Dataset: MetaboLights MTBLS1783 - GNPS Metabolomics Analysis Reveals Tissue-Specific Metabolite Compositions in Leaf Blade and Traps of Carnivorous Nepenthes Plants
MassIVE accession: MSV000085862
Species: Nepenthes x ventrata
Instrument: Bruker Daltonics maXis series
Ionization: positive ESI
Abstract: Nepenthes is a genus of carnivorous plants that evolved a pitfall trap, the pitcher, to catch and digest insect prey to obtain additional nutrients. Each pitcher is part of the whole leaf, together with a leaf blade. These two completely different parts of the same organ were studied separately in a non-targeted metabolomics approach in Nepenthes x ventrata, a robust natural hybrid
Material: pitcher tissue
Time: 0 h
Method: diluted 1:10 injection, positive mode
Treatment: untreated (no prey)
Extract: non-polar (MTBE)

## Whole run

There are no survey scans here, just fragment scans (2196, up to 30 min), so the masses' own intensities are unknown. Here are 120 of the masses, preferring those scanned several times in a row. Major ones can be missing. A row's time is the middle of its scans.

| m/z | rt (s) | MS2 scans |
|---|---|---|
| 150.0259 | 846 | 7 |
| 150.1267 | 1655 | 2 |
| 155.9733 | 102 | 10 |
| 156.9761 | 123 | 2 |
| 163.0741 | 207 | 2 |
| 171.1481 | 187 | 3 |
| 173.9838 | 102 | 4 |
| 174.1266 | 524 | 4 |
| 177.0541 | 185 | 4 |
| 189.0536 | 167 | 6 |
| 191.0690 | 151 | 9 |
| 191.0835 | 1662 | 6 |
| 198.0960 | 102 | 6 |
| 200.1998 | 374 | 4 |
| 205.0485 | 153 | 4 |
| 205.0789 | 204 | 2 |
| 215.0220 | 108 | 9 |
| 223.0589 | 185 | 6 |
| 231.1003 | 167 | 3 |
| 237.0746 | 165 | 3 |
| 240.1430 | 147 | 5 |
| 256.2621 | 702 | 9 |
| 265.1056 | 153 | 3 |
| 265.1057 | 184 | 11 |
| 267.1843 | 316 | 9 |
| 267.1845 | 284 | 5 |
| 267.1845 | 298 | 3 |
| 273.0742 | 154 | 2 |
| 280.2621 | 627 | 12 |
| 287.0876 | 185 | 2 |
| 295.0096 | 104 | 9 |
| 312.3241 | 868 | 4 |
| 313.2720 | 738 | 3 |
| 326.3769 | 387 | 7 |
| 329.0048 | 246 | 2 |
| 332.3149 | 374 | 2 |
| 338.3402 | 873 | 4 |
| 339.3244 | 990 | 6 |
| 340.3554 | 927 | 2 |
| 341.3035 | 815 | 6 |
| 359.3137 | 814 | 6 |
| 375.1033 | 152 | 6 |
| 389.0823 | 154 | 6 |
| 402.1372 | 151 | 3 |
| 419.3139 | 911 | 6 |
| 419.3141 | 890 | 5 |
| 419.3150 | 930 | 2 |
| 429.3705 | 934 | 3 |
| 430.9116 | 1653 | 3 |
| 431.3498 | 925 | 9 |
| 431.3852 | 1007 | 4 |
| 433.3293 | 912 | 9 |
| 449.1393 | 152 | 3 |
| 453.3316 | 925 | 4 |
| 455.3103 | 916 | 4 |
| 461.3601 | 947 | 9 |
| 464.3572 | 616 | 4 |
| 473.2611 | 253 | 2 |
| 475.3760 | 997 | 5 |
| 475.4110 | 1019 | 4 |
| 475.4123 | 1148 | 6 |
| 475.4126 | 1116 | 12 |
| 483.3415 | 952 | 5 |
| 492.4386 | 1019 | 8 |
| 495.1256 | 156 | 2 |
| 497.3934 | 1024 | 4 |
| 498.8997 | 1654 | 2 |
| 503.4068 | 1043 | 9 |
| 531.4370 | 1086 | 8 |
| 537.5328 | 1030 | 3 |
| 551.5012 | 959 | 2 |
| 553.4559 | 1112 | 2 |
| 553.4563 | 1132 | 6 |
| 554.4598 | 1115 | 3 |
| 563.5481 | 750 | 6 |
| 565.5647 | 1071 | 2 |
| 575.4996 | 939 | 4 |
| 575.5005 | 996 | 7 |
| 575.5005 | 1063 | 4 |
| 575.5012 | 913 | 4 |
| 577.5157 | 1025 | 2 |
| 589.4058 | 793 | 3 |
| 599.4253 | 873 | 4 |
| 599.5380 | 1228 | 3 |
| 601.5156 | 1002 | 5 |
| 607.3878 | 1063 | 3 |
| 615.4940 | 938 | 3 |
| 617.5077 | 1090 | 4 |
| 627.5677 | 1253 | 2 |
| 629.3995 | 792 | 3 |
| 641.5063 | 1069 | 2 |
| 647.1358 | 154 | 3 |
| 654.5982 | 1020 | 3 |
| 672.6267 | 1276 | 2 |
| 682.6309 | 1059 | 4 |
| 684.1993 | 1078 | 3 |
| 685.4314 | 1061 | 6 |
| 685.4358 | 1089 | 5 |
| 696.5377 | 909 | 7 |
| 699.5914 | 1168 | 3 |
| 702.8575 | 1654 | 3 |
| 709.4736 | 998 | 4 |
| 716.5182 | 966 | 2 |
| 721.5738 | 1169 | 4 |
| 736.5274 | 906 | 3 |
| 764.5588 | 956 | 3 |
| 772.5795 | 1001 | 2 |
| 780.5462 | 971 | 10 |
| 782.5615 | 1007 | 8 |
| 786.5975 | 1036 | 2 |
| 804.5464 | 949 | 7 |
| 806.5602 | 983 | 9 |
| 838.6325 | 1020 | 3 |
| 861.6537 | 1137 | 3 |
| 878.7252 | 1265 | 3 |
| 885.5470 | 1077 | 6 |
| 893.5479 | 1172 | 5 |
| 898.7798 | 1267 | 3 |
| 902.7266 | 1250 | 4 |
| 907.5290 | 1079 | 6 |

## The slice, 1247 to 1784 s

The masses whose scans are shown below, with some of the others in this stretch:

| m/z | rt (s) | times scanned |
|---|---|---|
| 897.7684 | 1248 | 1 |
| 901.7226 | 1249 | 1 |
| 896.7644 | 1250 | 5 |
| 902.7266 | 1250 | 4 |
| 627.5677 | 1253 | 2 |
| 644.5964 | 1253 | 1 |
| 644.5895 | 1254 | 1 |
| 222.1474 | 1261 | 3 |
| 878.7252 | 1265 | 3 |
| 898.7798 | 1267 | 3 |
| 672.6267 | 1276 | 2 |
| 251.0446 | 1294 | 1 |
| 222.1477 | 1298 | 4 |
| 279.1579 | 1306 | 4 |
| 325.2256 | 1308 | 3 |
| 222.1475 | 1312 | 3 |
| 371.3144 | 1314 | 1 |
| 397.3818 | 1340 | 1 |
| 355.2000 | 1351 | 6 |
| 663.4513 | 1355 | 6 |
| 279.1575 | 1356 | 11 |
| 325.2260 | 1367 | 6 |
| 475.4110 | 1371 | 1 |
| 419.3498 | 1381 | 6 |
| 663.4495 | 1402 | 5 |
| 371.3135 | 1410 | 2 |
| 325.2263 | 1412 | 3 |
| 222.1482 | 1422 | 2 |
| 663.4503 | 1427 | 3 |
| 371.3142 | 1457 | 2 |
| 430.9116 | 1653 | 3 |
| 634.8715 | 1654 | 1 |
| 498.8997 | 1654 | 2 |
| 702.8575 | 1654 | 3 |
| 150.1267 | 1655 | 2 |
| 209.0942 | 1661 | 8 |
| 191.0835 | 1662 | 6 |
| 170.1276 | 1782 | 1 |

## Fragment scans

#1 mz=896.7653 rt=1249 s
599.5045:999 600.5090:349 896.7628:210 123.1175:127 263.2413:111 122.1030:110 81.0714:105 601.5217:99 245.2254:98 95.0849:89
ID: Level 3: TG 54:6 | C57H98O6 | [M+NH4]+. Only the total of carbons and double bonds is known.
Peaks:
  896.7628: C57H102NO6+ (precursor)
  599.5045: C39H67O4+
  245.2254: C18H29+
  123.1175: C9H15+
  95.0849: C7H11+

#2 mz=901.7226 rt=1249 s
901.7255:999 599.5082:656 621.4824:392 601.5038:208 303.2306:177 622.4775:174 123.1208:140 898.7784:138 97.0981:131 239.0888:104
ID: Appears at about the same time as scan 1, and the two masses fit one molecule, C57H98O6, as [M+NH4]+ there and [M+Na]+ here. That would make the ion C57H98NaO6+.

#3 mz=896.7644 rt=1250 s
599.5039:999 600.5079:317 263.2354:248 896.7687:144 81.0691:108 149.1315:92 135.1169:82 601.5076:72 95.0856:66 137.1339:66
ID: Lipid: TG 54:6 (C57H98O6, [M+NH4]+).
Peaks:
  896.7687: C57H102NO6+ (precursor)
  599.5039: C39H67O4+
  263.2354: C18H31O+
  149.1315: C11H17+
  135.1169: C10H15+
  95.0856: C7H11+
  81.0691: C6H9+

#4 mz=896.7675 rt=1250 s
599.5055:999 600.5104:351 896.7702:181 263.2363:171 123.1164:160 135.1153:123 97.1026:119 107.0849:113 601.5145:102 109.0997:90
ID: Level 3: TG 54:6 | C57H98O6 | [M+NH4]+.
Peaks:
  896.7702: C57H102NO6+ (precursor)
  263.2363: C18H31O+
  123.1164: C9H15+
  107.0849: C8H11+

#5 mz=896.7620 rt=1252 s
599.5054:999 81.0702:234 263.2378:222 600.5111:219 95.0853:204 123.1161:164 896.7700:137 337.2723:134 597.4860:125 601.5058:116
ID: [M+NH4]+ of TG 54:6, C57H98O6 (rule-based lipid annotation).
Peaks:
  896.7700: C57H102NO6+ (precursor)
  601.5058: C38H67NO4+•
  597.4860: C39H65O4+
  337.2723: C21H37O3+
  123.1161: C9H15+
  95.0853: C7H11+
  81.0702: C6H9+

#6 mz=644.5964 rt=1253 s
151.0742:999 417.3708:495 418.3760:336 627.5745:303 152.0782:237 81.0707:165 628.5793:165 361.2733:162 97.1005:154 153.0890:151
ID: Best ion formula, uncertain: C42H78NO3+. This ion alone may not settle the call. (p = 0.58).
Peaks:
  628.5793: C42H76O3+•
  417.3708: C28H49O2+
  361.2733: C23H37O3+
  151.0742: C9H11O2+
  97.1005: C7H13+
  81.0707: C6H9+

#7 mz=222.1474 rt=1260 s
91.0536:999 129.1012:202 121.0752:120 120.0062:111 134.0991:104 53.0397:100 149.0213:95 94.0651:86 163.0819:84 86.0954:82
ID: Ion formula C13H20NO2+; adduct and structure open. (p = 0.96).
Peaks:
  94.0651: C6H8N+ (loss of C7H12O2)
  91.0536: C7H7+ (loss of C6H13NO2)
  86.0954: C5H12N+ (loss of C8H8O2)

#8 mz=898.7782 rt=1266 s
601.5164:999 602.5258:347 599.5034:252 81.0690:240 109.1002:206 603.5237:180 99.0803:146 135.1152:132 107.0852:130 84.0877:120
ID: [M+NH4]+ of TG 54:5, C57H100O6 (rule-based lipid annotation).
Peaks:
  602.5258: C39H70O4+•
  601.5164: C39H69O4+
  599.5034: C39H67O4+
  109.1002: C8H13+
  107.0852: C8H11+
  99.0803: C6H11O+
  81.0690: C6H9+

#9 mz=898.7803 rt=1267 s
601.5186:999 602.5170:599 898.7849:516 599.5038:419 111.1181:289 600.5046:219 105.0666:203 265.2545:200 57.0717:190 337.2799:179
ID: Ion formula C57H104NO6+; adduct and structure open.

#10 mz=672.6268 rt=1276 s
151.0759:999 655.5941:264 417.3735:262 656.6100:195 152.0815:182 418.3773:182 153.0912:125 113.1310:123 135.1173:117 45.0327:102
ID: Best ion formula, uncertain: C44H82NO3+. A better scan would help confirm this. (p = 0.79).
Possible structures for C44H78O3 [M+NH4]+ (probability):
  CCCCCCCCCCCCCCCC(=O)Oc1cc2c(c(C)c1C)OC(C)C(CCCC(C)CCCC(C)CCCC(C)C)C2 10%
  CCCCCCCCCCCCCCCC(=O)Oc1cc2c(c(C)c1C)OC(C)(CCCC(C)CCCC(C)CCCC(C)C)CC2 9%
  something else 81%
Peaks:
  656.6100: C44H80O3+•
  417.3735: C28H49O2+
  153.0912: C9H13O2+
  151.0759: C9H11O2+
  135.1173: C10H15+
  45.0327: C2H5O+

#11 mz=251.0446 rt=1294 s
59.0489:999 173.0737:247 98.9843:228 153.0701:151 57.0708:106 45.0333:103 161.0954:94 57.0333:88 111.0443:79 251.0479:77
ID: Best ion formula, uncertain: C9H12N2NaO3S+. (p = 0.68).
Possible structures for C9H12N2O3S [M+Na]+ (probability):
  ethyl 2-acetamido-4-methyl-1,3-thiazole-5-carboxylate, CCOC(=O)c1sc(NC(C)=O)nc1C 8%
  ethyl 2-(2-acetamido-1,3-thiazol-4-yl)acetate, CCOC(=O)Cc1csc(NC(C)=O)n1 5%
  something else 87%
Peaks:
  251.0479: C9H12N2NaO3S+ (precursor)
  111.0443: C6H7O2+ (loss of C3H5N2NaOS)
  59.0489: C3H7O+ (loss of C6H5N2NaO2S)
  57.0708: C4H9+ (loss of C5H3N2NaO3S)
  57.0333: C3H5O+ (loss of C6H7N2NaO2S)
  45.0333: C2H5O+

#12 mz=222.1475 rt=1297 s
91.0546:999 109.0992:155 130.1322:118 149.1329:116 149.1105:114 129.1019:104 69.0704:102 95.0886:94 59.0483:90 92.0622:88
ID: Ion formula C13H20NO2+; adduct and structure open. (p = 0.94).
Peaks:
  149.1329: C11H17+ (loss of C2H3NO2)
  91.0546: C7H7+ (loss of C6H13NO2)
  69.0704: C5H9+ (loss of C8H11NO2)
  59.0483: C3H7O+ (loss of C10H13NO)

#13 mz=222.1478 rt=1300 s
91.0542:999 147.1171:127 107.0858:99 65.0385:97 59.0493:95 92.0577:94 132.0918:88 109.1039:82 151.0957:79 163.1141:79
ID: Ion formula C13H20NO2+; adduct and structure open. (p = 0.96).
Peaks:
  147.1171: C11H15+ (loss of C2H5NO2)
  107.0858: C8H11+ (loss of C5H9NO2)
  91.0542: C7H7+ (loss of C6H13NO2)
  65.0385: C5H5+ (loss of C8H15NO2)
  59.0493: C3H7O+ (loss of C10H13NO)

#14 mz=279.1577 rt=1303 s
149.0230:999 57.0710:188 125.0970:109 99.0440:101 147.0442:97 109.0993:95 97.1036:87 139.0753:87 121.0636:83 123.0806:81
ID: Likely formula C16H22O4 ([M+H]+, ion C16H23O4+). (p = 0.93). Likely class: Benzene and substituted derivatives.
Possible structures for C16H22O4 [M+H]+ (probability):
  Dibutyl phthalate, CCCCOC(=O)c1ccccc1C(=O)OCCCC 18%
  Octyl hydrogen phthalate, CCCCCCCCOC(=O)c1ccccc1C(=O)O 6%
  Diisobutyl phthalate, CC(C)COC(=O)c1ccccc1C(=O)OCC(C)C 5%
  Butyl isobutyl phthalate, CCCCOC(=O)c1ccccc1C(=O)OCC(C)C 5%
  something else 66%
Peaks:
  149.0230: C8H5O3+ (loss of C8H18O)
  147.0442: C9H7O2+ (loss of C7H16O2)
  139.0753: C8H11O2+ (loss of C8H12O2)
  123.0806: C8H11O+ (loss of C8H12O3)
  121.0636: C8H9O+ (loss of C8H14O3)
  99.0440: C5H7O2+ (loss of C11H16O2)

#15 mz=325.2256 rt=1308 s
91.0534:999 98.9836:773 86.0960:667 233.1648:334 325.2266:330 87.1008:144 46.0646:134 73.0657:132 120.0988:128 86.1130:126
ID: Ion formula C21H29N2O+; adduct and structure open. (p = 1.00).
Peaks:
  325.2266: C21H29N2O+ (precursor)
  233.1648: C14H21N2O+ (loss of C7H8)
  91.0534: C7H7+
  86.0960: C5H12N+
  46.0646: C2H8N+

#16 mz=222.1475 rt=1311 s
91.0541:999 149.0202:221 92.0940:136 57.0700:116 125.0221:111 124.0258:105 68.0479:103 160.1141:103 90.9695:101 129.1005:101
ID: Ion formula C13H20NO2+; adduct and structure open. (p = 0.97).
Peaks:
  91.0541: C7H7+ (loss of C6H13NO2)
  57.0700: C4H9+ (loss of C9H11NO2)

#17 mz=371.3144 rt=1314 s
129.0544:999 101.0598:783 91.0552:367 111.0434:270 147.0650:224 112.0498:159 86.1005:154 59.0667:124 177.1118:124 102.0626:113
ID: Ion formula C22H43O4+; adduct and structure open. (p = 0.98).
Peaks:
  147.0650: C6H11O4+
  129.0544: C6H9O3+
  111.0434: C6H7O2+
  101.0598: C5H9O2+

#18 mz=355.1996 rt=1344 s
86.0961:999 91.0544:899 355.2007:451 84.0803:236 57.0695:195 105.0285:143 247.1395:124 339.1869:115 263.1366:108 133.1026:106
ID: Ion formula C21H27N2O3+; adduct and structure open. (p = 0.97).
Peaks:
  355.2007: C21H27N2O3+ (precursor)
  105.0285: C2H5N2O3+
  91.0544: C7H7+
  86.0961: C5H12N+
  84.0803: C5H10N+
  57.0695: C4H9+

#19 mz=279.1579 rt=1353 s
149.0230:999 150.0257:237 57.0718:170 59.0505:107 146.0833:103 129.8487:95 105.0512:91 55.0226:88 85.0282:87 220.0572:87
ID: Likely formula C16H22O4 ([M+H]+, ion C16H23O4+). (p = 0.90). Likely class: Benzene and substituted derivatives.
Possible structures for C16H22O4 [M+H]+ (probability):
  Diisobutyl phthalate, CC(C)COC(=O)c1ccccc1C(=O)OCC(C)C 11%
  MEHP, CCCCC(CC)COC(=O)c1ccccc1C(=O)O 4%
  Dibutyl phthalate, CCCCOC(=O)c1ccccc1C(=O)OCCCC 4%
  something else 81%
Peaks:
  149.0230: C8H5O3+ (loss of C8H18O)
  85.0282: C4H5O2+ (loss of C12H18O2)

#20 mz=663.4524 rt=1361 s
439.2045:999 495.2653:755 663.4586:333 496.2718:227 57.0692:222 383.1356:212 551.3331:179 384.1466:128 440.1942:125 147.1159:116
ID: Best ion formula, uncertain: C42H64O4P+. (p = 0.83).
Possible structures for C42H63O4P [M+H]+ (probability):
  Tris(2,4-di-tert-butylphenyl)phosphate, CC(C)(C)c1ccc(OP(=O)(Oc2ccc(C(C)(C)C)cc2C(C)(C)C)Oc2ccc(C(C)(C)C)cc2C(C)(C)C)c(C(C)(C)C)c1 20%
  tris(2,6-ditert-butylphenyl) phosphate, CC(C)(C)c1cccc(C(C)(C)C)c1OP(=O)(Oc1c(C(C)(C)C)cccc1C(C)(C)C)Oc1c(C(C)(C)C)cccc1C(C)(C)C 7%
  something else 73%
Peaks:
  663.4586: C42H64O4P+ (precursor)
  496.2718: C30H41O4P+•
  495.2653: C30H40O4P+ (loss of C12H24)
  439.2045: C26H32O4P+
  384.1466: C22H25O4P+•
  147.1159: C11H15+
  57.0692: C4H9+

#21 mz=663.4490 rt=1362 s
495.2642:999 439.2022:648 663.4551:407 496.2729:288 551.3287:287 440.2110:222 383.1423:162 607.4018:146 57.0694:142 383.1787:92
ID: Level 3: C42H63O4P | [M+H]+ | Tris(2,4-di-tert-butylphenyl)phosphate or isomer | CC(C)(C)c1ccc(OP(=O)(Oc2ccc(C(C)(C)C)cc2C(C)(C)C)Oc2ccc(C(C)(C)C)cc2C(C)(C)C)c(C(C)(C)C)c1.
Peaks:
  663.4551: C42H64O4P+ (precursor)
  551.3287: C34H48O4P+ (loss of C8H16)
  496.2729: C30H41O4P+•
  495.2642: C30H40O4P+ (loss of C12H24)
  440.2110: C26H33O4P+•
  439.2022: C26H32O4P+

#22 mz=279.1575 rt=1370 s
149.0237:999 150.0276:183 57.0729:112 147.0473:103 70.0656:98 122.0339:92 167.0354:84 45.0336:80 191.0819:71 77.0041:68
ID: Likely formula C16H22O4 ([M+H]+, ion C16H23O4+). (p = 0.92).
Possible structures for C16H22O4 [M+H]+ (probability):
  Octyl hydrogen phthalate, CCCCCCCCOC(=O)c1ccccc1C(=O)O 10%
  Diisobutyl phthalate, CC(C)COC(=O)c1ccccc1C(=O)OCC(C)C 8%
  Dibutyl phthalate, CCCCOC(=O)c1ccccc1C(=O)OCCCC 5%
  something else 77%
Peaks:
  149.0237: C8H5O3+ (loss of C8H18O)
  45.0336: C2H5O+

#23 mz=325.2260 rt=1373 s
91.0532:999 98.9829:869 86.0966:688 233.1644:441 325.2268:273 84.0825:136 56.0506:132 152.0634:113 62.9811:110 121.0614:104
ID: Ion formula C21H29N2O+; adduct and structure open. (p = 0.99).
Peaks:
  325.2268: C21H29N2O+ (precursor)
  233.1644: C14H21N2O+ (loss of C7H8)
  91.0532: C7H7+
  86.0966: C5H12N+

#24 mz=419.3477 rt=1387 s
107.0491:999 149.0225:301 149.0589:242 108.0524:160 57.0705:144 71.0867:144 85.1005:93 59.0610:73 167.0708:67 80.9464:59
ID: Likely formula C27H46O3 ([M+H]+, ion C27H47O3+). (p = 0.95).
Possible structures for C27H46O3 [M+H]+ (probability):
  octadecyl 3-(4-hydroxyphenyl)propanoate, CCCCCCCCCCCCCCCCCCOC(=O)CCc1ccc(O)cc1 34%
  3-(4-octadecoxyphenyl)propanoic acid, CCCCCCCCCCCCCCCCCCOc1ccc(CCC(=O)O)cc1 4%
  something else 62%
Peaks:
  167.0708: C9H11O3+
  149.0589: C9H9O2+
  107.0491: C7H7O+
  85.1005: C6H13+
  57.0705: C4H9+

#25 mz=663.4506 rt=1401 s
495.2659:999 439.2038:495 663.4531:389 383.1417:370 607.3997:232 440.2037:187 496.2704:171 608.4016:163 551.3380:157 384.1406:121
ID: Likely formula C42H63O4P ([M+H]+, ion C42H64O4P+). (p = 0.96).
Possible structures for C42H63O4P [M+H]+ (probability):
  Tris(2,4-di-tert-butylphenyl)phosphate, CC(C)(C)c1ccc(OP(=O)(Oc2ccc(C(C)(C)C)cc2C(C)(C)C)Oc2ccc(C(C)(C)C)cc2C(C)(C)C)c(C(C)(C)C)c1 42%
  something else 58%
Peaks:
  663.4531: C42H64O4P+ (precursor)
  495.2659: C30H40O4P+ (loss of C12H24)
  439.2038: C26H32O4P+
  383.1417: C22H24O4P+

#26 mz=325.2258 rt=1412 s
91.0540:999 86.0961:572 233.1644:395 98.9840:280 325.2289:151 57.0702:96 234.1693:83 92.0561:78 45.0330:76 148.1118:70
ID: Level 3: C21H29N2O | [M]+ | Denatonium or isomer | CC[N+](CC)(CC(=O)Nc1c(C)cccc1C)Cc1ccccc1.
Peaks:
  325.2289: C21H29N2O+ (precursor)
  233.1644: C14H21N2O+ (loss of C7H8)
  91.0540: C7H7+
  86.0961: C5H12N+

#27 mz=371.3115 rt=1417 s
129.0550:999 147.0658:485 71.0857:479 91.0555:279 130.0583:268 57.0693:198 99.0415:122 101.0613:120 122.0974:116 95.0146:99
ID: Ion formula C22H43O4+; adduct and structure open. A better scan would help confirm this. (p = 0.96).
Peaks:
  147.0658: C6H11O4+
  129.0550: C6H9O3+
  71.0857: C5H11+
  57.0693: C4H9+

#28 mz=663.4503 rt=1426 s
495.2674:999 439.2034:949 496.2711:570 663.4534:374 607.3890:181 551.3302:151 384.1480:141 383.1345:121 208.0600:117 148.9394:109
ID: C42H63O4P, [M+H]+: Tris(2,4-di-tert-butylphenyl)phosphate or an isomer (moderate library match). CC(C)(C)c1ccc(OP(=O)(Oc2ccc(C(C)(C)C)cc2C(C)(C)C)Oc2ccc(C(C)(C)C)cc2C(C)(C)C)c(C(C)(C)C)c1.
Peaks:
  663.4534: C42H64O4P+ (precursor)
  607.3890: C38H56O4P+ (loss of C4H8)
  551.3302: C34H48O4P+ (loss of C8H16)
  496.2711: C30H41O4P+•
  495.2674: C30H40O4P+ (loss of C12H24)
  439.2034: C26H32O4P+
  384.1480: C22H25O4P+•

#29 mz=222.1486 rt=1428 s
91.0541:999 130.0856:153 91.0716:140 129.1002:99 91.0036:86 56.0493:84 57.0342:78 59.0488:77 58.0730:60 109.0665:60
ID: Formula candidates: C13H20NO2+, score 0.26. Low-mass fragments fit 91.0541 C7H7+, 59.0488 C3H7O+, 57.0342 C3H5O+, 56.0493 C3H6N+.

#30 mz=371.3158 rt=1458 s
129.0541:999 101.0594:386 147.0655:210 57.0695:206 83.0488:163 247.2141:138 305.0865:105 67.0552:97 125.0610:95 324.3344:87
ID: Low-mass fragments fit 101.0594 C5H9O2+, 57.0695 C4H9+.

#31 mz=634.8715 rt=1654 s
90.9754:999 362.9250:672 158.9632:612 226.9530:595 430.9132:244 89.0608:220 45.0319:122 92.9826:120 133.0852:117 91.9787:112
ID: Likely salt cluster ion. (p = 0.80)

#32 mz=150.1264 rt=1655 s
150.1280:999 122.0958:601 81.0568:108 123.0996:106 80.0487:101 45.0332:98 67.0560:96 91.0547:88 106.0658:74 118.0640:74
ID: Ion formula C10H16N+; adduct and structure open. (p = 0.94).
Peaks:
  150.1280: C10H16N+ (precursor)
  122.0958: C8H12N+ (loss of C2H4)
  106.0658: C7H8N+ (loss of C3H8)
  91.0547: C7H7+ (loss of C3H9N)
  80.0487: C5H6N+ (loss of C5H10)

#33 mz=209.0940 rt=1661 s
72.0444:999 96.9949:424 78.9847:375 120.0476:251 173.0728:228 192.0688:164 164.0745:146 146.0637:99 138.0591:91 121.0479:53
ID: Likely formula C7H16N2O3S ([M+H]+, ion C7H17N2O3S+). (p = 0.94).
Peaks:
  192.0688: C7H14NO3S+ (loss of NH3)
  164.0745: C6H14NO2S+ (loss of CH3NO)
  146.0637: C6H12NOS+ (loss of CH5NO2)
  138.0591: C4H12NO2S+ (loss of C3H5NO)
  120.0476: C4H10NOS+ (loss of C3H7NO2)
  96.9949: CH5O3S+ (loss of C6H12N2)
  78.9847: CH3O2S+ (loss of C6H14N2O)
  72.0444: C3H6NO+ (loss of C4H11NO2S)

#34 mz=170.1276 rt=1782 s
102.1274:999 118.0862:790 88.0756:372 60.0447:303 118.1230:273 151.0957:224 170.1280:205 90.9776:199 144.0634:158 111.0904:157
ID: Best ion formula, uncertain: C8H16N3O+. Much of the strong signal is not assigned to this ion.

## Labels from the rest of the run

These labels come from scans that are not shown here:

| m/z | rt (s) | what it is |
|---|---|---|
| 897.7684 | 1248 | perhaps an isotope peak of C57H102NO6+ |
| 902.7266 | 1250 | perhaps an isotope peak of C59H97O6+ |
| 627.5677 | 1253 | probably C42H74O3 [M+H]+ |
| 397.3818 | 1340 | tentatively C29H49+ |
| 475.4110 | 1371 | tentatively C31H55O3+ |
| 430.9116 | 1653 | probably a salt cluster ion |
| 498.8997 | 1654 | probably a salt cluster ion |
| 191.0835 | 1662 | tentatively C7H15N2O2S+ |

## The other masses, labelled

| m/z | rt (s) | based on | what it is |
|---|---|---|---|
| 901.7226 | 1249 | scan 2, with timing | probably [M+Na]+ of the molecule that gives 896.7644 (TG 54:6) |
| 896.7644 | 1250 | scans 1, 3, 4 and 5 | TG 54:6, C57H98O6 [M+NH4]+ |
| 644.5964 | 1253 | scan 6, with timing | probably [M+NH4]+ of the molecule that gives 627.5677 (C42H74O3) |
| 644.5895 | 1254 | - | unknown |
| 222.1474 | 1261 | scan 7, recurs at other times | C13H20NO2+ (perhaps background, or a peak's tail) |
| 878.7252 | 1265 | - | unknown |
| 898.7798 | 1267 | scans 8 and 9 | TG 54:5, C57H100O6 [M+NH4]+ |
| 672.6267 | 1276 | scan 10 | tentatively C44H82NO3+ |
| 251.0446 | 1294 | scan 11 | tentatively C9H12N2NaO3S+ |
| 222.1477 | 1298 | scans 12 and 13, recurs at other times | C13H20NO2+ (perhaps background, or a peak's tail) |
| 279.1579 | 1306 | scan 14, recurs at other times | probably C16H22O4 [M+H]+ (perhaps background, or a peak's tail) |
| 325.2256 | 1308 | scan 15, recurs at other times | C21H29N2O+ (perhaps background, or a peak's tail) |
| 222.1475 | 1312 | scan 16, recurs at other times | C13H20NO2+ (perhaps background, or a peak's tail) |
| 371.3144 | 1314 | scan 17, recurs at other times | C22H43O4+ (perhaps background, or a peak's tail) |
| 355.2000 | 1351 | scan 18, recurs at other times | C21H27N2O3+ (perhaps background, or a peak's tail) |
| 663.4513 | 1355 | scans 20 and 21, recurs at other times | tentatively Tris(2,4-di-tert-butylphenyl)phosphate or an isomer, C42H63O4P [M+H]+, usually a lab contaminant (perhaps background, or a peak's tail) |
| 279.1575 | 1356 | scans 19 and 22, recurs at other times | probably C16H22O4 [M+H]+ (perhaps background, or a peak's tail) |
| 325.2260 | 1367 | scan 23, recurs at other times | C21H29N2O+ (perhaps background, or a peak's tail) |
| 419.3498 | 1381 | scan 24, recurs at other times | probably C27H46O3 [M+H]+ (perhaps background, or a peak's tail) |
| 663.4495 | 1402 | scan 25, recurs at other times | probably C42H63O4P [M+H]+ (perhaps background, or a peak's tail) |
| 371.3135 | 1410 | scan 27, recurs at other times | probably C22H43O4+ (perhaps background, or a peak's tail) |
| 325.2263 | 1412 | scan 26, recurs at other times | tentatively Denatonium or an isomer, C21H29N2O [M]+, usually a lab contaminant (perhaps background, or a peak's tail) |
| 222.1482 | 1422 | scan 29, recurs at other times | unknown (perhaps background, or a peak's tail) |
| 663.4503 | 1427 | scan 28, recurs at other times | tentatively Tris(2,4-di-tert-butylphenyl)phosphate or an isomer, C42H63O4P [M+H]+, usually a lab contaminant (perhaps background, or a peak's tail) |
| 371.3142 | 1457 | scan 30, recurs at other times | unknown (perhaps background, or a peak's tail) |
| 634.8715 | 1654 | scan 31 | probably a salt cluster ion |
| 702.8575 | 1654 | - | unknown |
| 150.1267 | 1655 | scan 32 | C10H16N+ |
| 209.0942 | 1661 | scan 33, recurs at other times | probably C7H16N2O3S [M+H]+ (perhaps background, or a peak's tail) |
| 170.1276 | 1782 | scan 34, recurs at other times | tentatively C8H16N3O+ (the spectrum may be mixed) (perhaps background, or a peak's tail) |

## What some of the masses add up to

- At 1250 s, 2 masses probably come from one molecule, TG 54:6 (C57H98O6): 896.7644 [M+NH4]+ and 901.7226 [M+Na]+.
- At 1253 s, 2 masses probably come from one molecule, C42H74O3: 627.5677 [M+H]+ and 644.5964 [M+NH4]+.